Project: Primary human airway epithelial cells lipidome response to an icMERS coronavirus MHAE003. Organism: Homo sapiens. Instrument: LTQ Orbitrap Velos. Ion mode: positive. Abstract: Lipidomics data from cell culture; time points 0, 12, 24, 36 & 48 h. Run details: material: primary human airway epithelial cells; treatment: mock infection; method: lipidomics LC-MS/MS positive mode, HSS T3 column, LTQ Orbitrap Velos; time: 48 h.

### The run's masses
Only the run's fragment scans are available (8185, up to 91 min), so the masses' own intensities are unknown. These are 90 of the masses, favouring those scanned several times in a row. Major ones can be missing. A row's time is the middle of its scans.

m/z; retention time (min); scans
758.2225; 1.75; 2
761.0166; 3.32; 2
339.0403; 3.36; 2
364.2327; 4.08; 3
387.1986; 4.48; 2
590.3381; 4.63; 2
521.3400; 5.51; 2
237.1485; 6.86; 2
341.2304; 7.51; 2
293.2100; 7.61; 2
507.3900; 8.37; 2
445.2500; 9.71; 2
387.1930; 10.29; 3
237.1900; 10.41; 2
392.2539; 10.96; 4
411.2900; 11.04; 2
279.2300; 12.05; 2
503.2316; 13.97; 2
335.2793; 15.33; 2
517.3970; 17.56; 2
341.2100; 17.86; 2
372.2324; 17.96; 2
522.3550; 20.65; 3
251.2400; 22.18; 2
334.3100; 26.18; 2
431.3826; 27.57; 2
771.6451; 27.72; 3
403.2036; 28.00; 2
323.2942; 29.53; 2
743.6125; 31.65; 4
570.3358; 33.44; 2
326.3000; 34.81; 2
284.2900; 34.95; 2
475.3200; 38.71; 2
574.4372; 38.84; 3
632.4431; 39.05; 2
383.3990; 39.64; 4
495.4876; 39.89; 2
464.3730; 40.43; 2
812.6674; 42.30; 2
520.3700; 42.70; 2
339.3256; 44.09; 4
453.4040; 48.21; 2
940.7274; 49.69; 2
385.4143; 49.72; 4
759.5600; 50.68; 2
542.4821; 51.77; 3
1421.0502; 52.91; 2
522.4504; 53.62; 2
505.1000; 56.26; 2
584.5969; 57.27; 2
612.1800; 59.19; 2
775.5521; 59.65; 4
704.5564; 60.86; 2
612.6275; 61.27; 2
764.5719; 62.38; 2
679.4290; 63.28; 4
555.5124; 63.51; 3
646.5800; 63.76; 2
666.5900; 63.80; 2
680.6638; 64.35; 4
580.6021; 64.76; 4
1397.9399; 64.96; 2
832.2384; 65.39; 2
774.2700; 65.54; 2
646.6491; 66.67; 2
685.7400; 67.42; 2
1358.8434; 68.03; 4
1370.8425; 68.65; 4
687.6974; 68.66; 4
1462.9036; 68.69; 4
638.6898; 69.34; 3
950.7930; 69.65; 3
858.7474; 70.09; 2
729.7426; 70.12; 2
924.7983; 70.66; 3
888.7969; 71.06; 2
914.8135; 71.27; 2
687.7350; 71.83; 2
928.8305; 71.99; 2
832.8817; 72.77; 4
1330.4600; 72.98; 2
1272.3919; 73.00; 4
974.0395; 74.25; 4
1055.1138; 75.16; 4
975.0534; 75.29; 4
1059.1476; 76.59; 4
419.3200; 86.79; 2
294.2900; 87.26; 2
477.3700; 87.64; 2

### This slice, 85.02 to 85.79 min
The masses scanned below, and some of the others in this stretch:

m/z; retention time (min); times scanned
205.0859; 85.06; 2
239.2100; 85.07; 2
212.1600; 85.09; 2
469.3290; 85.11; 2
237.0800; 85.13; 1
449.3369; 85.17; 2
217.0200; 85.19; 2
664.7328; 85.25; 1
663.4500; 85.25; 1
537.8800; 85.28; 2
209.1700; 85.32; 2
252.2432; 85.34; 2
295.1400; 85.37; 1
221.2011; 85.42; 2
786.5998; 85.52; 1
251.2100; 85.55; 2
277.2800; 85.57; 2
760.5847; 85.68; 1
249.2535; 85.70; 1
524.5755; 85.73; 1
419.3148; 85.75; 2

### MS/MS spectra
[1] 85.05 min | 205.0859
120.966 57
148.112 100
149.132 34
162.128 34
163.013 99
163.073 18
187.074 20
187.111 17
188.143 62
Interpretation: Tentative composition C12H13O3+. This spectrum alone may not be enough to confirm it.

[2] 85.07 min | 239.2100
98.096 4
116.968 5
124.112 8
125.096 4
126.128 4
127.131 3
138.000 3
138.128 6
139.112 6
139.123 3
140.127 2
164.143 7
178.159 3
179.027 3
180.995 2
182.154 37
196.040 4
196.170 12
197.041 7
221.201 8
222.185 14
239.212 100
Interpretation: Likely formula C14H26N2O ([M+H]+, ion C14H27N2O+). (p = 0.71).
Fragment ions:
98.096 C6H12N+
124.112 C8H14N+
125.096 C8H13O+
126.128 C8H16N+
138.128 C9H16N+
139.112 C9H15O+
139.123 C8H15N2+
164.143 C11H18N+
178.159 C12H20N+
182.154 C11H20NO+
196.170 C12H22NO+
221.201 C14H25N2+
222.185 C14H24NO+
239.212 C14H27N2O+ precursor

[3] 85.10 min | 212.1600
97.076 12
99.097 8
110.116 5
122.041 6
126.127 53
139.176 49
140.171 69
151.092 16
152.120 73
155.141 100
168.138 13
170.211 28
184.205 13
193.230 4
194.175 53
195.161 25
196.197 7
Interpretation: Not annotated.

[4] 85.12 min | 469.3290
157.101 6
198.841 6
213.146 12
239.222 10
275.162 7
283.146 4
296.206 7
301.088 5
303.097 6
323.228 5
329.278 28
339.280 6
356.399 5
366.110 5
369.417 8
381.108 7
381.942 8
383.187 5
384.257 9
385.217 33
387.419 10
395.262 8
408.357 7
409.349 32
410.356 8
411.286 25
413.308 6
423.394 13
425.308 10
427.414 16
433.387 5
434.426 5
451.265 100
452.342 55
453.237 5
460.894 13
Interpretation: Tentative composition C28H46NaO4+. This scan alone may not settle the call.

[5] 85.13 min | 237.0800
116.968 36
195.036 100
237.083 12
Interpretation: Reads as inorganic or metal-containing ion. (p = 0.93)

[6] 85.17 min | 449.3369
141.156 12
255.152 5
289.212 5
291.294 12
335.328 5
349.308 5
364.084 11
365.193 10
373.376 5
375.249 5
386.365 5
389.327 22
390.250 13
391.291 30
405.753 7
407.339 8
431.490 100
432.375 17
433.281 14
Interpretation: Tentative composition C26H45N2O4+. This scan alone may not settle the call. Much of the strong signal is not assigned to this ion.

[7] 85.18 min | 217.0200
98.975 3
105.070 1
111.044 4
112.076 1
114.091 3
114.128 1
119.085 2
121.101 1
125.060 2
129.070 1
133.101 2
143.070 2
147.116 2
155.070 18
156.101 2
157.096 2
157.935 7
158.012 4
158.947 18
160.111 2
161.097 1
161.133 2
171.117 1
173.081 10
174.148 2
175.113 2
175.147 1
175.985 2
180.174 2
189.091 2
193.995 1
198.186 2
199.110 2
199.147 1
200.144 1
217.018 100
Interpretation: Unknown.

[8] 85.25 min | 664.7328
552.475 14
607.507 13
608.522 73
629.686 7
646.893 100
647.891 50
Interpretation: Reads as inorganic or metal-containing ion. This scan alone may not settle the call. (p = 0.75)

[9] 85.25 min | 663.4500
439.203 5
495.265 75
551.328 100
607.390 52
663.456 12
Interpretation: [M+H]+ of C42H63O4P, probably Tris(2,4-di-tert-butylphenyl)phosphate, CC(C)(C)c1ccc(OP(=O)(Oc2ccc(C(C)(C)C)cc2C(C)(C)C)Oc2ccc(C(C)(C)C)cc2C(C)(C)C)c(C(C)(C)C)c1. (p = 0.80). Class: Organic phosphoric acids and derivatives.
Fragment ions:
439.203 C26H32O4P+
495.265 C30H40O4P+
551.328 C34H48O4P+
607.390 C38H56O4P+
663.456 C42H64O4P+ precursor
Candidates for C42H63O4P [M+H]+, with the chance of each:
Tris(2,4-di-tert-butylphenyl)phosphate, CC(C)(C)c1ccc(OP(=O)(Oc2ccc(C(C)(C)C)cc2C(C)(C)C)Oc2ccc(C(C)(C)C)cc2C(C)(C)C)c(C(C)(C)C)c1 80%
tris(3,5-ditert-butylphenyl) phosphate, CC(C)(C)c1cc(OP(=O)(Oc2cc(C(C)(C)C)cc(C(C)(C)C)c2)Oc2cc(C(C)(C)C)cc(C(C)(C)C)c2)cc(C(C)(C)C)c1 4%
not listed 16%

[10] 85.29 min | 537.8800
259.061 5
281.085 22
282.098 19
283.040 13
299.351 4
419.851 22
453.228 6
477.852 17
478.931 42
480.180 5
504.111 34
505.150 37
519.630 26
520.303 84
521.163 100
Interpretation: Reads as inorganic or metal-containing ion. This scan alone may not settle the call. (p = 0.78)

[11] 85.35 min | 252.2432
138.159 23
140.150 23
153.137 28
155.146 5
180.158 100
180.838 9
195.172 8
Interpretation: Tentative composition C15H30N3+. This scan alone may not settle the call. Much of the strong signal is not assigned to this ion.

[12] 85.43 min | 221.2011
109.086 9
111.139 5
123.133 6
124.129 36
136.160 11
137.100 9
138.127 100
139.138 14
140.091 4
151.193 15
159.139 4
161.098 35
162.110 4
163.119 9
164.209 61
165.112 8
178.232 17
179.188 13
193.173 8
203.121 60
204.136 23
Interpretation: Tentative composition C14H25N2+. Much of the strong signal is not assigned to this ion.

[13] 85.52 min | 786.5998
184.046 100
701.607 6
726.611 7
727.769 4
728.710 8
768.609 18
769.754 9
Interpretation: Tentative composition C44H85NO8P+.

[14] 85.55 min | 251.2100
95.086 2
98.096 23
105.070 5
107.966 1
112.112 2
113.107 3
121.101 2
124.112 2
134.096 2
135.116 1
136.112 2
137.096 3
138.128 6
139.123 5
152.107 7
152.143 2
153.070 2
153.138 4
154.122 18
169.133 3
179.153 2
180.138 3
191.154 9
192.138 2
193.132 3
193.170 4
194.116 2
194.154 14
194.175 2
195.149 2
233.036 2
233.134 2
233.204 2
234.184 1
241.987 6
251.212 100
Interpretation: Tentative formulas, best first: C15H27N2O+ 0.72. If right, neutral C15H26N2O, [M+H]+. If C15H27N2O+: peaks explained: 234.184 C15H24NO+, 195.149 C11H19N2O+, 194.154 C12H20NO+, 193.170 C12H21N2+, 193.132 C11H17N2O+, 192.138 C12H18NO+, 191.154 C12H19N2+, 180.138 C11H18NO+, 179.153 C11H19N2+, 169.133 C9H17N2O+, 154.122 C9H16NO+, 153.138 C9H17N2+, 152.143 C10H18N+, 152.107 C9H14NO+, 139.123 C8H15N2+, 138.128 C9H16N+, 137.096 C9H13O+, 136.112 C9H14N+, 135.116 C10H15+, 134.096 C9H12N+, 124.112 C8H14N+, 121.101 C9H13+, 113.107 C6H13N2+, 112.112 C7H14N+, 105.070 C8H9+, 98.096 C6H12N+, 95.086 C7H11+.

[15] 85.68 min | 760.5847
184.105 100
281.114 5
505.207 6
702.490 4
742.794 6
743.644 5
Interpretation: Composition C42H83NO8P+; not identified further. This scan alone may not settle the call. Much of the strong signal is not assigned to this ion.

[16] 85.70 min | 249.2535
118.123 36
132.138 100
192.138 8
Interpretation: By mass alone: 132.138 C7H18NO+, 118.123 C6H16NO+.

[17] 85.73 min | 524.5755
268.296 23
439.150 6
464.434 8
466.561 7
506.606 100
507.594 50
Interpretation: Tentative composition C35H74NO+.

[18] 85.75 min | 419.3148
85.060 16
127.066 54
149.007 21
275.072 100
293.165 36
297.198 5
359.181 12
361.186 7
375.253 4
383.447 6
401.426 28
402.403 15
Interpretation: Tentative composition C26H43O4+. This scan alone may not settle the call. Much of the strong signal is not assigned to this ion.

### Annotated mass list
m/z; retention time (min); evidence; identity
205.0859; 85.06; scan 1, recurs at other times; tentatively C12H13O3+ (perhaps background, or a peak's tail)
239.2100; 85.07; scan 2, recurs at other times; probably C14H26N2O [M+H]+ (perhaps background, or a peak's tail)
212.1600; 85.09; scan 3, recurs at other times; unassigned (perhaps background, or a peak's tail)
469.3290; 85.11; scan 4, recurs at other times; tentatively C28H46NaO4+ (perhaps background, or a peak's tail)
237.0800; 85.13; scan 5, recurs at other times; probably an inorganic or metal-containing ion (perhaps background, or a peak's tail)
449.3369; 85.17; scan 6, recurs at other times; tentatively C26H45N2O4+ (the spectrum may be mixed) (perhaps background, or a peak's tail)
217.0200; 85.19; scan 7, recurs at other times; unassigned (perhaps background, or a peak's tail)
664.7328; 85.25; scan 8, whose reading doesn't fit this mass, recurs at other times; unassigned (perhaps background, or a peak's tail)
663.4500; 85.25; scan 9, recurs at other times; likely Tris(2,4-di-tert-butylphenyl)phosphate, C42H63O4P [M+H]+, usually a lab contaminant (perhaps background, or a peak's tail)
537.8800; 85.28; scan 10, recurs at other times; probably an inorganic or metal-containing ion (perhaps background, or a peak's tail)
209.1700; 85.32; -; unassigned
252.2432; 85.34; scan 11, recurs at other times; tentatively C15H30N3+ (the spectrum may be mixed) (perhaps background, or a peak's tail)
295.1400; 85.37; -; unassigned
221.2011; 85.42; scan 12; tentatively C14H25N2+ (the spectrum may be mixed)
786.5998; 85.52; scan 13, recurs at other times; tentatively C44H85NO8P+ (perhaps background, or a peak's tail)
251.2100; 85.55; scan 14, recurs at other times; unassigned (perhaps background, or a peak's tail)
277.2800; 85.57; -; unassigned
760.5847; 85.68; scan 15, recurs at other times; probably C42H83NO8P+ (the spectrum may be mixed) (perhaps background, or a peak's tail)
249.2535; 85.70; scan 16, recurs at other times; unassigned (perhaps background, or a peak's tail)
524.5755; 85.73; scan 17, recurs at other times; tentatively C35H74NO+ (perhaps background, or a peak's tail)
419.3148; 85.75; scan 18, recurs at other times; tentatively C26H43O4+ (the spectrum may be mixed) (perhaps background, or a peak's tail)